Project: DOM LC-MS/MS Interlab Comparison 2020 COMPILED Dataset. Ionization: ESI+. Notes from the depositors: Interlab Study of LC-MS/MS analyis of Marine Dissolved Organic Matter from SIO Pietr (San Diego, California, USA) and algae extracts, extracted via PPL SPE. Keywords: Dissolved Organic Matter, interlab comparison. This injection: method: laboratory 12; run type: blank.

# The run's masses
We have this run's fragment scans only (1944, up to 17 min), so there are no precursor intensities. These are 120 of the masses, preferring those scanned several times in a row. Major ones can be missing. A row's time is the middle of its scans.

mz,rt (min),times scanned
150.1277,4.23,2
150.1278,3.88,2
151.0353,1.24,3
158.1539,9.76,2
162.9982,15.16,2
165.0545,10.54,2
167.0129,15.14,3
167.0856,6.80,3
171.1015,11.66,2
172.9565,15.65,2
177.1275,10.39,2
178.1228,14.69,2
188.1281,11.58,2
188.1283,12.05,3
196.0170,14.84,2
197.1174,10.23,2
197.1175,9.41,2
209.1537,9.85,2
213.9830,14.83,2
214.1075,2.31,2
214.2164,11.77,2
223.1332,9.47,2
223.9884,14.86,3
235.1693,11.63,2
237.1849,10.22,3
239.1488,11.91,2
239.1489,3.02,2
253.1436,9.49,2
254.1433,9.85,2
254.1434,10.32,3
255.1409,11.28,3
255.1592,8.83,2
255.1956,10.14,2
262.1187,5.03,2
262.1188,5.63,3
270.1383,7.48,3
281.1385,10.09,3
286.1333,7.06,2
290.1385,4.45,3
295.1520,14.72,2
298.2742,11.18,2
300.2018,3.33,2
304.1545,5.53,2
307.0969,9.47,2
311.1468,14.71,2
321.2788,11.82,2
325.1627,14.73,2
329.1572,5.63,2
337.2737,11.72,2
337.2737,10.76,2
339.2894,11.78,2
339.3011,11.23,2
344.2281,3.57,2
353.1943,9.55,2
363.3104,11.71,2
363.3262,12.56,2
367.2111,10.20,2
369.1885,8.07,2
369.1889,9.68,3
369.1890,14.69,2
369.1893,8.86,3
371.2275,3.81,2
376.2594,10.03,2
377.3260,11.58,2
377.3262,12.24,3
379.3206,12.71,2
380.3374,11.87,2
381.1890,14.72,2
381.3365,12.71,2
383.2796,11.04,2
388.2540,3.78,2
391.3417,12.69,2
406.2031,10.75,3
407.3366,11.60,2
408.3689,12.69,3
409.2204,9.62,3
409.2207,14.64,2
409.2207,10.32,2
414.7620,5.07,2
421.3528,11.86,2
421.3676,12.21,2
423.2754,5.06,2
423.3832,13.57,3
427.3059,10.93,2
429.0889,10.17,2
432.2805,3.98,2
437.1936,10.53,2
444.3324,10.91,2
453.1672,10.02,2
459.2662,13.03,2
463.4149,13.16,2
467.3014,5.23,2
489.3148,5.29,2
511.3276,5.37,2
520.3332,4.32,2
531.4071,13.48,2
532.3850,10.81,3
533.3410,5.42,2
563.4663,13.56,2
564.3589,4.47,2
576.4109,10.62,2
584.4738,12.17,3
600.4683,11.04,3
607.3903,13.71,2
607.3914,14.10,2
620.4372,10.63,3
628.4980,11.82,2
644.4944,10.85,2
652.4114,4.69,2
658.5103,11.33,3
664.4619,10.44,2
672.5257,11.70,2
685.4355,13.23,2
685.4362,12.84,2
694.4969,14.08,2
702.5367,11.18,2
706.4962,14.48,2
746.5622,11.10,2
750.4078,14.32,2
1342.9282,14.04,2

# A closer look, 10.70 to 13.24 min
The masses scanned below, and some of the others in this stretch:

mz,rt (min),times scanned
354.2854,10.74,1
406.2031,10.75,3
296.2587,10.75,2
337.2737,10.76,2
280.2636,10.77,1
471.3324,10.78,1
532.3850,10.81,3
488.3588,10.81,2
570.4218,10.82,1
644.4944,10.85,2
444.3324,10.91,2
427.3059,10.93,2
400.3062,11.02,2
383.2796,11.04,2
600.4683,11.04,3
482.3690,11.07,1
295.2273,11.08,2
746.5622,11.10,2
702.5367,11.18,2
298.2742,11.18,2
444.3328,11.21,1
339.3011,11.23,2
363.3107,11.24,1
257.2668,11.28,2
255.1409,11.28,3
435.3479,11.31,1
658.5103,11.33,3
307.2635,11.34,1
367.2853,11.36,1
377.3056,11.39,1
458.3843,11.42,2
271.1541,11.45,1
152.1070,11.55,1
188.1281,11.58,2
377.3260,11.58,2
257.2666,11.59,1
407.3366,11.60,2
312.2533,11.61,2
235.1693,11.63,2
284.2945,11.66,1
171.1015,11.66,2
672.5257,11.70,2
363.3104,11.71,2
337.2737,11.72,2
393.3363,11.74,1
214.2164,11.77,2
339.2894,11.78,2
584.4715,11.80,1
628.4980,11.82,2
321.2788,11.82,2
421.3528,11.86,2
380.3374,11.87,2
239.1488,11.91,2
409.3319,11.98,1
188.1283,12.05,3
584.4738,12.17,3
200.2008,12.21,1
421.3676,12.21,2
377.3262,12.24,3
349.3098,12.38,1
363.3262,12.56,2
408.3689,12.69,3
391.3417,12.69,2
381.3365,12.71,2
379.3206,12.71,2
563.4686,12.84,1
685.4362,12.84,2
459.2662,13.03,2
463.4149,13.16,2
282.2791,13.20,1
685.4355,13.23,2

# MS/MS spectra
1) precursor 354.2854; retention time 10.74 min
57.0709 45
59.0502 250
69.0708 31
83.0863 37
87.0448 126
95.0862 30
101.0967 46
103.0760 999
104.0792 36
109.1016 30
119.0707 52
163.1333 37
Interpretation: Likely formula C17H36O6 ([M+NH4]+, ion C17H40NO6+). Estimated probability 0.94. Class: Organooxygen compounds.
Possible structures for C17H36O6 [M+NH4]+ (probability): CCCCOCCOCCOCOCCOCCOCCCC: 0.24; none of these: 0.76
Fragment ions: 119.0707 C5H11O3+; 103.0760 C5H11O2+; 101.0967 C6H13O+; 87.0448 C4H7O2+; 59.0502 C3H7O+; 57.0709 C4H9+

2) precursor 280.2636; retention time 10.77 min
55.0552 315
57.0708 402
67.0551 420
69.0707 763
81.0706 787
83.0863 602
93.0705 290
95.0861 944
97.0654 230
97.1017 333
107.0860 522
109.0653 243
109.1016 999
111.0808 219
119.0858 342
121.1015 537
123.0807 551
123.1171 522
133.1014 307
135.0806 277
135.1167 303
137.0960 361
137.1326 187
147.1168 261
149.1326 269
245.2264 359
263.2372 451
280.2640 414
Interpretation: Composition C18H34NO+; not identified further. Estimated probability 1.00. Class: Fatty Acyls.
Fragment ions: 280.2640 precursor; 263.2372 C18H31O+; 245.2264 C18H29+; 149.1326 C11H17+; 147.1168 C11H15+; 137.1326 C10H17+; 135.0806 C9H11O+; 133.1014 C10H13+; 119.0858 C9H11+; 111.0808 C7H11O+; 109.1016 C8H13+; 109.0653 C7H9O+; 107.0860 C8H11+; 97.1017 C7H13+; 97.0654 C6H9O+; 95.0861 C7H11+; 93.0705 C7H9+; 83.0863 C6H11+; 81.0706 C6H9+; 69.0707 C5H9+; 67.0551 C5H7+; 57.0708 C4H9+; 55.0552 C4H7+

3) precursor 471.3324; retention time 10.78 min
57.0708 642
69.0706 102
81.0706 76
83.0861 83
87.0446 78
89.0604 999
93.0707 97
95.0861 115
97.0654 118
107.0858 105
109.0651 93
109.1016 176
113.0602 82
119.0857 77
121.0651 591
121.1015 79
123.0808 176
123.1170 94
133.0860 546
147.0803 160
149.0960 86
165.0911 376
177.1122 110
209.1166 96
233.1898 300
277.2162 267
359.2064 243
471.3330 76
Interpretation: Likely formula C26H46O7 ([M+H]+, ion C26H47O7+). Estimated probability 0.99.
Possible structures for C26H46O7 [M+H]+ (probability): CC(C)(C)CC(C)(C)c1ccc(OCCOCCOCCOCCOCCOCCO)cc1: 0.47; CCCCCCCCc1ccc(OCCOCCOCCOCCOCCOCCO)cc1: 0.04; none of these: 0.49
Fragment ions: 471.3330 precursor; 359.2064 C18H31O7+; 277.2162 C18H29O2+; 233.1898 C16H25O+; 209.1166 C12H17O3+; 165.0911 C10H13O2+; 149.0960 C10H13O+; 147.0803 C10H11O+; 121.0651 C8H9O+; 119.0857 C9H11+; 113.0602 C6H9O2+; 109.1016 C8H13+; 109.0651 C7H9O+; 107.0858 C8H11+; 97.0654 C6H9O+; 95.0861 C7H11+; 93.0707 C7H9+; 87.0446 C4H7O2+; 83.0861 C6H11+; 81.0706 C6H9+; 69.0706 C5H9+; 57.0708 C4H9+

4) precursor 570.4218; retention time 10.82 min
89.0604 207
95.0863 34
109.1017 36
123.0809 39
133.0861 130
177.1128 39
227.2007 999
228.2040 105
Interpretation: Likely CCCCCCCCCCCC(=O)OCCOCCOCCOCCOCCOCCOCCOCCO or a close isomer (C28H56O10, [M+NH4]+). Estimated probability 0.74. Class: Fatty Acyls.
Fragment ions: 227.2007 C14H27O2+; 133.0861 C6H13O3+; 89.0604 C4H9O2+

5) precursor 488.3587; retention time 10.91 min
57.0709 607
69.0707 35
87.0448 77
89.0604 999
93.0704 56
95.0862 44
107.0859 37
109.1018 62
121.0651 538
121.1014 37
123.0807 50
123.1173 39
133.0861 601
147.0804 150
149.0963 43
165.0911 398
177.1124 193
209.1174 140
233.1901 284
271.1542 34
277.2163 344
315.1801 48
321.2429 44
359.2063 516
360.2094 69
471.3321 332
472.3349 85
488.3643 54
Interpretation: Appears at about the same time as scan 3, and together they fit one molecule, C26H46O7, as [M+H]+ there and [M+NH4]+ here. Likely CC(C)(C)CC(C)(C)c1ccc(OCCOCCOCCOCCOCCOCCO)cc1 (C26H46O7, [M+NH4]+). Estimated probability 0.78. Class: Benzene and substituted derivatives.
Possible structures for C26H46O7 [M+NH4]+ (probability): CC(C)(C)CC(C)(C)c1ccc(OCCOCCOCCOCCOCCOCCO)cc1: 0.78; none of these: 0.22
Fragment ions: 488.3643 precursor; 471.3321 C26H47O7+; 359.2063 C18H31O7+ from *c1ccc(OCCOCCOCCOCCOCCOCCO)cc1; 315.1801 C16H27O6+; 233.1901 C16H25O+ from *CCOc1ccc(C(C)(C)CC(C)(C)C)cc1; 209.1174 C12H17O3+; 165.0911 C10H13O2+; 149.0963 C10H13O+; 147.0804 C10H11O+; 121.0651 C8H9O+; 109.1018 C8H13+; 95.0862 C7H11+; 93.0704 C7H9+; 87.0448 C4H7O2+; 57.0709 C4H9+ from *C(C)(C)C

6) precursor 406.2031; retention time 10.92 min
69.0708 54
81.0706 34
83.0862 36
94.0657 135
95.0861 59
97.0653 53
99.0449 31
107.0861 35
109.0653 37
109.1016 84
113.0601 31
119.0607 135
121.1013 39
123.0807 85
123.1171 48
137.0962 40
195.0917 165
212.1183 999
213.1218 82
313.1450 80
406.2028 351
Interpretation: Composition C26H24N5+; not identified further. Estimated probability 0.91.
Fragment ions: 406.2028 precursor; 313.1450 C20H17N4+; 212.1183 C13H14N3+; 195.0917 C13H11N2+; 119.0607 C7H7N2+; 109.1016 C8H13+; 95.0861 C7H11+; 94.0657 C6H8N+; 69.0708 C5H9+

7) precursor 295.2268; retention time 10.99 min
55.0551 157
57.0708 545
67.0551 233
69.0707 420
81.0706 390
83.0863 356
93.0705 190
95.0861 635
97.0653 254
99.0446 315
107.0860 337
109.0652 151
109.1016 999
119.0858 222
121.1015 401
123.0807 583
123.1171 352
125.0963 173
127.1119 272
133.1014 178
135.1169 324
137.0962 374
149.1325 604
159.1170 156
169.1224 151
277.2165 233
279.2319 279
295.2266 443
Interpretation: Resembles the [M+H]+ spectrum of FA 18:4;O (m/z 293.2111); the precursor differs by +H2. That gives C18H30O3 ([M+H]+). Treat the relationship as a lead only.
Fragment ions: 295.2266 precursor; 277.2165 C18H29O2+; 169.1224 C10H17O2+; 159.1170 C12H15+; 149.1325 C11H17+; 133.1014 C10H13+; 127.1119 C8H15O+; 119.0858 C9H11+; 109.1016 C8H13+; 109.0652 C7H9O+; 107.0860 C8H11+; 97.0653 C6H9O+; 95.0861 C7H11+; 93.0705 C7H9+; 83.0863 C6H11+; 81.0706 C6H9+; 69.0707 C5H9+; 67.0551 C5H7+; 57.0708 C4H9+; 55.0551 C4H7+

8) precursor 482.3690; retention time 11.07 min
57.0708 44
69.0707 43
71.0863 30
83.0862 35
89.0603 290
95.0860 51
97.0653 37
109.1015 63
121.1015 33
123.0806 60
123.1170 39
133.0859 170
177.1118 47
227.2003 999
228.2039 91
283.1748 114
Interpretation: Likely formula C24H48O8 ([M+NH4]+, ion C24H52NO8+). Estimated probability 0.96. Class: Fatty Acyls.
Possible structures for C24H48O8 [M+NH4]+ (probability): CCCCCCCCCCCC(=O)OCCOCCOCCOCCOCCOCCO: 0.52; none of these: 0.48
Fragment ions: 283.1748 C12H27O7+; 227.2003 C14H27O2+; 177.1118 C8H17O4+; 133.0859 C6H13O3+; 109.1015 C8H13+; 95.0860 C7H11+; 89.0603 C4H9O2+; 69.0707 C5H9+; 57.0708 C4H9+

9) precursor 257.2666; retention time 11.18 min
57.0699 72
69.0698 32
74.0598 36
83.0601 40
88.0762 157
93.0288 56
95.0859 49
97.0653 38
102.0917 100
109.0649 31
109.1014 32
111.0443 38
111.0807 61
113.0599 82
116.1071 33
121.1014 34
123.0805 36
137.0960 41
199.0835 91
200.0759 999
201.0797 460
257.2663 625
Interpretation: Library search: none. Formula: undetermined. Small ions: 57.0699 C4H9+.

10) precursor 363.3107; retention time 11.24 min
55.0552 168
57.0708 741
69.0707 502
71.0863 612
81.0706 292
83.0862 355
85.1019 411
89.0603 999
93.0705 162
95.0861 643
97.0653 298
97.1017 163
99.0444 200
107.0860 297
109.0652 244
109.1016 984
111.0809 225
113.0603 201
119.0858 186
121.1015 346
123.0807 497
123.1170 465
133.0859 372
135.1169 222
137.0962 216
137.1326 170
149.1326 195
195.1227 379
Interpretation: Likely formula C20H42O5 ([M+H]+, ion C20H43O5+). Estimated probability 0.95. Class: Organooxygen compounds.
Fragment ions: 195.1227 C8H19O5+; 149.1326 C11H17+; 137.1326 C10H17+; 119.0858 C9H11+; 113.0603 C6H9O2+; 111.0809 C7H11O+; 109.1016 C8H13+; 109.0652 C7H9O+; 107.0860 C8H11+; 99.0444 C5H7O2+; 97.1017 C7H13+; 97.0653 C6H9O+; 95.0861 C7H11+; 93.0705 C7H9+; 85.1019 C6H13+; 83.0862 C6H11+; 81.0706 C6H9+; 71.0863 C5H11+; 69.0707 C5H9+; 57.0708 C4H9+; 55.0552 C4H7+

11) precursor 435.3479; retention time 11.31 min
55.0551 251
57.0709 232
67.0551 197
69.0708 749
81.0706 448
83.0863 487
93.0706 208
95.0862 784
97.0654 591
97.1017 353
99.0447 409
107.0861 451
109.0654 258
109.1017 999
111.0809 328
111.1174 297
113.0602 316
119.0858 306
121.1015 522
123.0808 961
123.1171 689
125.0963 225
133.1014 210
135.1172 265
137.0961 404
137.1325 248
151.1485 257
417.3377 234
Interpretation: Composition C27H47O4+; not identified further. Estimated probability 0.97.
Fragment ions: 417.3377 C27H45O3+; 151.1485 C11H19+; 137.1325 C10H17+; 133.1014 C10H13+; 119.0858 C9H11+; 113.0602 C6H9O2+; 111.1174 C8H15+; 111.0809 C7H11O+; 109.1017 C8H13+; 109.0654 C7H9O+; 107.0861 C8H11+; 99.0447 C5H7O2+; 97.1017 C7H13+; 97.0654 C6H9O+; 95.0862 C7H11+; 93.0706 C7H9+; 83.0863 C6H11+; 81.0706 C6H9+; 69.0708 C5H9+; 67.0551 C5H7+; 57.0709 C4H9+; 55.0551 C4H7+

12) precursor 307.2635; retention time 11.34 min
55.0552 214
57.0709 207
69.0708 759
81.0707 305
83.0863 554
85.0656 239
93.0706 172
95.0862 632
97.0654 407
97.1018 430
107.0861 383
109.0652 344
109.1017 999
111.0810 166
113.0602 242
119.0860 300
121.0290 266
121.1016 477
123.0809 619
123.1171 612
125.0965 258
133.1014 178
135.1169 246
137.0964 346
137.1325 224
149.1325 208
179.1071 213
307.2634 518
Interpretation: Composition C20H35O2+; not identified further. Estimated probability 1.00.
Fragment ions: 307.2634 precursor; 179.1071 C11H15O2+; 149.1325 C11H17+; 137.1325 C10H17+; 133.1014 C10H13+; 119.0860 C9H11+; 113.0602 C6H9O2+; 111.0810 C7H11O+; 109.1017 C8H13+; 109.0652 C7H9O+; 107.0861 C8H11+; 97.1018 C7H13+; 97.0654 C6H9O+; 95.0862 C7H11+; 93.0706 C7H9+; 85.0656 C5H9O+; 83.0863 C6H11+; 81.0707 C6H9+; 69.0708 C5H9+; 57.0709 C4H9+; 55.0552 C4H7+

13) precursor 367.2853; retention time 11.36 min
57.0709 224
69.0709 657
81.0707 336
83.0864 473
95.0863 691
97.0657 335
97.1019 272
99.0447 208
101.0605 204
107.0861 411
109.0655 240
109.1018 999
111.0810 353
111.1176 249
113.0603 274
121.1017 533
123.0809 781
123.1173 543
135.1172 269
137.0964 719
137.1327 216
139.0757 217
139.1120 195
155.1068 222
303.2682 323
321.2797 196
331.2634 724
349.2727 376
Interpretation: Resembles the [M+H]+ spectrum of FA 18:2;O (m/z 297.2424); the precursor differs by +C4H6O. Likely C22H38O4, observed as [M+H]+. The scaffold is a hypothesis.
Fragment ions: 349.2727 C22H37O3+; 331.2634 C22H35O2+; 155.1068 C9H15O2+; 139.1120 C9H15O+; 139.0757 C8H11O2+; 137.1327 C10H17+; 111.1176 C8H15+; 111.0810 C7H11O+; 109.1018 C8H13+; 107.0861 C8H11+; 97.1019 C7H13+; 97.0657 C6H9O+; 95.0863 C7H11+; 83.0864 C6H11+; 81.0707 C6H9+; 69.0709 C5H9+; 57.0709 C4H9+

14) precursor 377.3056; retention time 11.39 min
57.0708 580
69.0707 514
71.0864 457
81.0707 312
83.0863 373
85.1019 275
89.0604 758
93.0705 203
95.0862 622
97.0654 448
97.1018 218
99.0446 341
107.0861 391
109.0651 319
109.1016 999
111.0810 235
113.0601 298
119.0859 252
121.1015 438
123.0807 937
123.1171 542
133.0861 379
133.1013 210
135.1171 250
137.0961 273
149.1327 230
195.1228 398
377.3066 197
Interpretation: Best ion formula, uncertain: C24H41O3+. Estimated probability 0.70.
Fragment ions: 377.3066 precursor; 149.1327 C11H17+; 133.1013 C10H13+; 119.0859 C9H11+; 113.0601 C6H9O2+; 111.0810 C7H11O+; 109.1016 C8H13+; 109.0651 C7H9O+; 107.0861 C8H11+; 99.0446 C5H7O2+; 97.1018 C7H13+; 97.0654 C6H9O+; 95.0862 C7H11+; 93.0705 C7H9+; 85.1019 C6H13+; 83.0863 C6H11+; 81.0707 C6H9+; 71.0864 C5H11+; 69.0707 C5H9+; 57.0708 C4H9+

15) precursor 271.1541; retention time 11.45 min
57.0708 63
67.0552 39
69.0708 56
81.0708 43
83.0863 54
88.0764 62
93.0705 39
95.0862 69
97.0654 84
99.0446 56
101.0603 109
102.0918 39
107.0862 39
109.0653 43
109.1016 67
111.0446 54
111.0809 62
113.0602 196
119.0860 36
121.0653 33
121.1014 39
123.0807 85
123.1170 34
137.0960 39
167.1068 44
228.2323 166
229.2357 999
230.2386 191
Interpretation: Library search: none. Formula: undetermined. Small ions: 109.1016 C8H13+, 95.0862 C7H11+, 88.0764 C4H10NO+, 83.0863 C6H11+, 69.0708 C5H9+, 57.0708 C4H9+.

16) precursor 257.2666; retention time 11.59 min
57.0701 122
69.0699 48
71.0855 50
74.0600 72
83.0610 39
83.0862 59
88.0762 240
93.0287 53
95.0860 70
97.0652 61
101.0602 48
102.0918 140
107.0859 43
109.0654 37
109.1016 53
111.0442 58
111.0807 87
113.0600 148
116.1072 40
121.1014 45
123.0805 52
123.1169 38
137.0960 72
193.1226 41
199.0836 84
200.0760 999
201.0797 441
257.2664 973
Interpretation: Best ion formula, uncertain: C16H34NO+. The selected precursor is its M+1 isotope peak.

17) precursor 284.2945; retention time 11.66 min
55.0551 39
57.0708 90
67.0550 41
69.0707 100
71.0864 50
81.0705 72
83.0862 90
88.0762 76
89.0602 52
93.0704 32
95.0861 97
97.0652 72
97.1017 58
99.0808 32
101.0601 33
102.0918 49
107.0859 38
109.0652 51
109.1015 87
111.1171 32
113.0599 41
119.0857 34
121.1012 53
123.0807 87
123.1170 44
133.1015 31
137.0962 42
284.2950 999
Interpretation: Likely formula C18H37NO ([M+H]+, ion C18H38NO+). Estimated probability 0.77.
Fragment ions: 284.2950 precursor; 111.1171 C8H15+; 109.1015 C8H13+; 107.0859 C8H11+; 102.0918 C5H12NO+; 99.0808 C6H11O+; 97.1017 C7H13+; 97.0652 C6H9O+; 95.0861 C7H11+; 93.0704 C7H9+; 88.0762 C4H10NO+; 83.0862 C6H11+; 81.0705 C6H9+; 71.0864 C5H11+; 69.0707 C5H9+; 67.0550 C5H7+; 57.0708 C4H9+; 55.0551 C4H7+

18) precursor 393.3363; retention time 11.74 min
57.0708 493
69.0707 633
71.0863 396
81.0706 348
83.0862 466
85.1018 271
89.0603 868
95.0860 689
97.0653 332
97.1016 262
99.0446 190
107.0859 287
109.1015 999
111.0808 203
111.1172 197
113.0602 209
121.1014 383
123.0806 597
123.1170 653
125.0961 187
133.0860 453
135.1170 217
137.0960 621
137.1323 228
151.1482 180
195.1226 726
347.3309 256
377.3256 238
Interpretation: Best ion formula, uncertain: C25H45O3+. Estimated probability 0.82.
Fragment ions: 347.3309 C24H43O+; 151.1482 C11H19+; 137.1323 C10H17+; 113.0602 C6H9O2+; 111.1172 C8H15+; 111.0808 C7H11O+; 109.1015 C8H13+; 107.0859 C8H11+; 99.0446 C5H7O2+; 97.1016 C7H13+; 97.0653 C6H9O+; 95.0860 C7H11+; 85.1018 C6H13+; 83.0862 C6H11+; 81.0706 C6H9+; 71.0863 C5H11+; 69.0707 C5H9+; 57.0708 C4H9+

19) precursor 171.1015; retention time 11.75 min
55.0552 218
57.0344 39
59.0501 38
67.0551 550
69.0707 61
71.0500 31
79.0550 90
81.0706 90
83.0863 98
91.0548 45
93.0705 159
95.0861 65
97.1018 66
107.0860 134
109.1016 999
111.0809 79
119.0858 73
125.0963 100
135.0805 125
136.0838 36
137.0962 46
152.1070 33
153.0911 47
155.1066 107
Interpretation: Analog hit: FA 9:2 | [M+H]+ | delta +15.9949 | +O. Formula C9H14O3, [M+H]+. Reads as an extra oxygen (hydroxylated or oxidized form). The formula is firmer than the structure.
Fragment ions: 153.0911 C9H13O2+; 135.0805 C9H11O+; 111.0809 C7H11O+; 109.1016 C8H13+; 107.0860 C8H11+; 95.0861 C7H11+; 93.0705 C7H9+; 91.0548 C7H7+; 83.0863 C6H11+; 81.0706 C6H9+; 79.0550 C6H7+; 71.0500 C4H7O+; 69.0707 C5H9+; 67.0551 C5H7+; 59.0501 C3H7O+; 57.0344 C3H5O+; 55.0552 C4H7+

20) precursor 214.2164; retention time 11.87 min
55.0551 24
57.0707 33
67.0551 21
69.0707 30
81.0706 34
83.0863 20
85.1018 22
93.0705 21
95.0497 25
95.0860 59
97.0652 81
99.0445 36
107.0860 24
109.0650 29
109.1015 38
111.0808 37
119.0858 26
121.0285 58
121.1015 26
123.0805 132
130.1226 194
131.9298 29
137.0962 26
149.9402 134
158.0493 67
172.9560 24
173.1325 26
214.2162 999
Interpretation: Likely formula C13H27NO ([M+H]+, ion C13H28NO+). Estimated probability 0.97.
Fragment ions: 214.2162 precursor; 130.1226 C7H16NO+; 111.0808 C7H11O+; 109.1015 C8H13+; 107.0860 C8H11+; 97.0652 C6H9O+; 95.0860 C7H11+; 93.0705 C7H9+; 85.1018 C6H13+; 83.0863 C6H11+; 81.0706 C6H9+; 69.0707 C5H9+; 67.0551 C5H7+; 57.0707 C4H9+; 55.0551 C4H7+

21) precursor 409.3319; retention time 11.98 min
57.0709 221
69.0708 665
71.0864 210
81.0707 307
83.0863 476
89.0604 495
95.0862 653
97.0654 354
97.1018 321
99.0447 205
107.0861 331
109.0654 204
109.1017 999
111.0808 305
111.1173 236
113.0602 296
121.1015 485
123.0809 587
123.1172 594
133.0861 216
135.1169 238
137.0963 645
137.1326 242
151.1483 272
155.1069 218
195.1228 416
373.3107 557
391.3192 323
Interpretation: Composition C25H45O4+; not identified further. Estimated probability 0.98.
Fragment ions: 391.3192 C25H43O3+; 373.3107 C25H41O2+; 155.1069 C9H15O2+; 151.1483 C11H19+; 137.1326 C10H17+; 113.0602 C6H9O2+; 111.1173 C8H15+; 111.0808 C7H11O+; 109.1017 C8H13+; 109.0654 C7H9O+; 107.0861 C8H11+; 99.0447 C5H7O2+; 97.1018 C7H13+; 97.0654 C6H9O+; 95.0862 C7H11+; 83.0863 C6H11+; 81.0707 C6H9+; 71.0864 C5H11+; 69.0708 C5H9+; 57.0709 C4H9+

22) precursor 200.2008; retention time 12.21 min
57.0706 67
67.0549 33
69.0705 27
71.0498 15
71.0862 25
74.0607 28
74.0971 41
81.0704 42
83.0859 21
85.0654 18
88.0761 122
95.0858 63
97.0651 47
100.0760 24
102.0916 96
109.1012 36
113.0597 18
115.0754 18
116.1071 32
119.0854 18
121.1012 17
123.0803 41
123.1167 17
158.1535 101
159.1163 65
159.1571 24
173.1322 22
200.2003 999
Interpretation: Likely formula C12H25NO ([M+H]+, ion C12H26NO+). Estimated probability 1.00.
Possible structures for C12H25NO [M+H]+ (probability): Dodecanamide, CCCCCCCCCCCC(N)=O: 0.26; N-propylnonanamide, CCCCCCCCC(=O)NCCC: 0.05; none of these: 0.69
Fragment ions: 200.2003 precursor; 158.1535 C9H20NO+; 116.1071 C6H14NO+; 109.1012 C8H13+; 102.0916 C5H12NO+; 100.0760 C5H10NO+; 97.0651 C6H9O+; 95.0858 C7H11+; 88.0761 C4H10NO+; 85.0654 C5H9O+; 83.0859 C6H11+; 81.0704 C6H9+; 74.0971 C4H12N+; 74.0607 C3H8NO+; 71.0862 C5H11+; 71.0498 C4H7O+; 69.0705 C5H9+; 67.0549 C5H7+; 57.0706 C4H9+

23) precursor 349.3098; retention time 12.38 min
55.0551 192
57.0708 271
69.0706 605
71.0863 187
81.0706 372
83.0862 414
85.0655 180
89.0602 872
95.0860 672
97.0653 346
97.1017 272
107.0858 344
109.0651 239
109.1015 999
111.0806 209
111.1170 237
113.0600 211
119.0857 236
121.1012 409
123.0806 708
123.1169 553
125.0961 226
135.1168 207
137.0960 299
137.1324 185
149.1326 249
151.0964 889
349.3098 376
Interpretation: Composition C23H41O2+; not identified further. Estimated probability 0.99.
Fragment ions: 349.3098 precursor; 149.1326 C11H17+; 137.1324 C10H17+; 119.0857 C9H11+; 113.0600 C6H9O2+; 111.1170 C8H15+; 111.0806 C7H11O+; 109.1015 C8H13+; 109.0651 C7H9O+; 107.0858 C8H11+; 97.1017 C7H13+; 97.0653 C6H9O+; 95.0860 C7H11+; 85.0655 C5H9O+; 83.0862 C6H11+; 81.0706 C6H9+; 71.0863 C5H11+; 69.0706 C5H9+; 57.0708 C4H9+; 55.0551 C4H7+

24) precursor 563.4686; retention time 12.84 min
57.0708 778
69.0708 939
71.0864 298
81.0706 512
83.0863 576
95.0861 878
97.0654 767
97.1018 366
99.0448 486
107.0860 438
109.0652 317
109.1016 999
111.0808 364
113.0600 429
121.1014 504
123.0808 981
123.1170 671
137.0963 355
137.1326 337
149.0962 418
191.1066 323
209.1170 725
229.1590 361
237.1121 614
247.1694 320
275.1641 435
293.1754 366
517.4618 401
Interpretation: Composition C35H63O5+; not identified further. Another ion of the same compound would help confirm this. Estimated probability 0.90.
Fragment ions: 517.4618 C34H61O3+; 293.1754 C17H25O4+; 275.1641 C17H23O3+; 247.1694 C16H23O2+; 237.1121 C13H17O4+; 229.1590 C16H21O+; 209.1170 C12H17O3+; 191.1066 C12H15O2+; 149.0962 C10H13O+; 137.1326 C10H17+; 113.0600 C6H9O2+; 111.0808 C7H11O+; 109.1016 C8H13+; 109.0652 C7H9O+; 107.0860 C8H11+; 99.0448 C5H7O2+; 97.1018 C7H13+; 97.0654 C6H9O+; 95.0861 C7H11+; 83.0863 C6H11+; 81.0706 C6H9+; 71.0864 C5H11+; 69.0708 C5H9+; 57.0708 C4H9+

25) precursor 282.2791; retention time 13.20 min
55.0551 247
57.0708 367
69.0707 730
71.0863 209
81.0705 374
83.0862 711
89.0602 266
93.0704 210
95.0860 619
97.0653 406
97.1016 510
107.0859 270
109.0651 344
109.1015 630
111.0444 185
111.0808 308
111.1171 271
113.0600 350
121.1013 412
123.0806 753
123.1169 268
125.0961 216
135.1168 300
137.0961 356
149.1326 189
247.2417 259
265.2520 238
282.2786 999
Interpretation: Composition C18H36NO+; not identified further. May be an in-source fragment. Estimated probability 1.00.
Fragment ions: 282.2786 precursor; 265.2520 C18H33O+; 247.2417 C18H31+; 149.1326 C11H17+; 111.1171 C8H15+; 111.0808 C7H11O+; 109.1015 C8H13+; 109.0651 C7H9O+; 107.0859 C8H11+; 97.1016 C7H13+; 97.0653 C6H9O+; 95.0860 C7H11+; 93.0704 C7H9+; 83.0862 C6H11+; 81.0705 C6H9+; 71.0863 C5H11+; 69.0707 C5H9+; 57.0708 C4H9+; 55.0551 C4H7+

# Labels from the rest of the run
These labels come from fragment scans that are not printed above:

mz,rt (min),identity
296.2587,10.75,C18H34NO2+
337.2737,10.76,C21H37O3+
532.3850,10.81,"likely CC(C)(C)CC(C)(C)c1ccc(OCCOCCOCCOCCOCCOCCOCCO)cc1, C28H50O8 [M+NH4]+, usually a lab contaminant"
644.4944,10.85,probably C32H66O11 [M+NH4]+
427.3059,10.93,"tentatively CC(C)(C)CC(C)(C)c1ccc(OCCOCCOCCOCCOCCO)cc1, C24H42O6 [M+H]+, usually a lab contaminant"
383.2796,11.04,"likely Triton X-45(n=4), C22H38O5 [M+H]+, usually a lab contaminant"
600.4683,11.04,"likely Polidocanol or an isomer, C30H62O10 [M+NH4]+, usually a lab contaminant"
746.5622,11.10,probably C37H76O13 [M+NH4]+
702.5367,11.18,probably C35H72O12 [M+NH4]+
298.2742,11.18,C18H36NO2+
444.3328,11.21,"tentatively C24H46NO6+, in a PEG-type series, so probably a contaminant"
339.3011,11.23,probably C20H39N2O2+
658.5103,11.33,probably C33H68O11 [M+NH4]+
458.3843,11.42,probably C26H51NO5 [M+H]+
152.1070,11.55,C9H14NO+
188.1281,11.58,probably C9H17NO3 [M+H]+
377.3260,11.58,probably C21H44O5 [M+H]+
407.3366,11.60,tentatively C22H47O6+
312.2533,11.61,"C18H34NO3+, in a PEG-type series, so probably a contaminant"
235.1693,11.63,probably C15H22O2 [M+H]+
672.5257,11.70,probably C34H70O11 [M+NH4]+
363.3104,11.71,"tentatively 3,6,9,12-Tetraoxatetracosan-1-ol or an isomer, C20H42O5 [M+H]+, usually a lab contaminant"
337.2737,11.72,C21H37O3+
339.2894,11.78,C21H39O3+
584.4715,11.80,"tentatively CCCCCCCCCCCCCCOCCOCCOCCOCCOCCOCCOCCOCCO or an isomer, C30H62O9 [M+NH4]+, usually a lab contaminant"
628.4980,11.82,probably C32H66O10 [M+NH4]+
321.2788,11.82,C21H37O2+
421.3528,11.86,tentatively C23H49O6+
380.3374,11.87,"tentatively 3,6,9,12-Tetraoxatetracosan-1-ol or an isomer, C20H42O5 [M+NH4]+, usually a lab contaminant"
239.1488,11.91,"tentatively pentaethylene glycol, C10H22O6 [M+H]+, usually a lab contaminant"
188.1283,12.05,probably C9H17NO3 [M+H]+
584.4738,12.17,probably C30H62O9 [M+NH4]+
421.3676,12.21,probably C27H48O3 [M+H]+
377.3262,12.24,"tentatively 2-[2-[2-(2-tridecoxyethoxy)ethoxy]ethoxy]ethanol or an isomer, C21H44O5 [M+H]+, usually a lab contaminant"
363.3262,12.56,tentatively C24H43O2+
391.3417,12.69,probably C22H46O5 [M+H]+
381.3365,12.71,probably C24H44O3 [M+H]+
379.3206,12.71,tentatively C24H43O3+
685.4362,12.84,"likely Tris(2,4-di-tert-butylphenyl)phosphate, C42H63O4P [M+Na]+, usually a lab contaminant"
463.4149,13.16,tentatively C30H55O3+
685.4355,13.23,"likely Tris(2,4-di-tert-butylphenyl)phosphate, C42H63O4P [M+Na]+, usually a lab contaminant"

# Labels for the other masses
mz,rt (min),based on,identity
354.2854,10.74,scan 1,probably C17H36O6 [M+NH4]+
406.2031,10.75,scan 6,C26H24N5+
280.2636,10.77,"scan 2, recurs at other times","C18H34NO+ (perhaps background, or a peak's tail)"
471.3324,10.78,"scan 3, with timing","probably [M+H]+ of the molecule that gives 488.3588 (C26H46O7), usually a lab contaminant"
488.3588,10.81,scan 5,"likely CC(C)(C)CC(C)(C)c1ccc(OCCOCCOCCOCCOCCOCCO)cc1, C26H46O7 [M+NH4]+, usually a lab contaminant"
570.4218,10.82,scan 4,"likely CCCCCCCCCCCC(=O)OCCOCCOCCOCCOCCOCCOCCOCCO or an isomer, C28H56O10 [M+NH4]+, usually a lab contaminant"
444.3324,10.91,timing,"probably [M+NH4]+ of the molecule that gives 427.3059 (tentatively CC(C)(C)CC(C)(C)c1ccc(OCCOCCOCCOCCOCCO)cc1), usually a lab contaminant"
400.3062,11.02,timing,"probably [M+NH4]+ of the molecule that gives 383.2796 (likely Triton X-45(n=4)), usually a lab contaminant"
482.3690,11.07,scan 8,probably C24H48O8 [M+NH4]+
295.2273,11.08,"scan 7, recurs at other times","probably C18H30O3 [M+H]+ (perhaps background, or a peak's tail)"
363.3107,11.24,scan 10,probably C20H42O5 [M+H]+
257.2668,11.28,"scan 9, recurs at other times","unlabelled (perhaps background, or a peak's tail)"
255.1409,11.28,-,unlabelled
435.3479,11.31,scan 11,C27H47O4+
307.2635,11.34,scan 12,C20H35O2+
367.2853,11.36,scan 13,probably C22H38O4 [M+H]+
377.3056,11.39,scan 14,tentatively C24H41O3+
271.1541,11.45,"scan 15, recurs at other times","unlabelled (perhaps background, or a peak's tail)"
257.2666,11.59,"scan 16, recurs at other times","perhaps an isotope peak of C16H34NO+ (perhaps background, or a peak's tail)"
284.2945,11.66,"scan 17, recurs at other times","probably C18H37NO [M+H]+ (perhaps background, or a peak's tail)"
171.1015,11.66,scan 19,probably C9H14O3 [M+H]+
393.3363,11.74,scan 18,tentatively C25H45O3+
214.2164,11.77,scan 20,probably C13H27NO [M+H]+
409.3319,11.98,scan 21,C25H45O4+
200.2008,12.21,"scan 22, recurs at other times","probably C12H25NO [M+H]+ (perhaps background, or a peak's tail)"
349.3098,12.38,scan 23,C23H41O2+
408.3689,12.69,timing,probably [M+NH4]+ of the molecule that gives 391.3417 (C22H46O5)
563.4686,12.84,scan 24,probably C35H63O5+
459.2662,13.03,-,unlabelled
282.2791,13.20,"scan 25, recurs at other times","C18H36NO+ (perhaps background, or a peak's tail)"

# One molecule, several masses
- At 10.81 min, 2 masses probably come from one molecule, likely CC(C)(C)CC(C)(C)c1ccc(OCCOCCOCCOCCOCCOCCO)cc1 (C26H46O7), usually a lab contaminant: 488.3588 [M+NH4]+ and 471.3324 [M+H]+.
- At 10.93 min, 2 masses probably come from one molecule, tentatively CC(C)(C)CC(C)(C)c1ccc(OCCOCCOCCOCCOCCO)cc1 (C24H42O6), usually a lab contaminant: 427.3059 [M+H]+ and 444.3324 [M+NH4]+.
- At 11.04 min, 2 masses probably come from one molecule, likely Triton X-45(n=4) (C22H38O5), usually a lab contaminant: 383.2796 [M+H]+ and 400.3062 [M+NH4]+.
- At 12.69 min, 2 masses probably come from one molecule, C22H46O5: 391.3417 [M+H]+ and 408.3689 [M+NH4]+.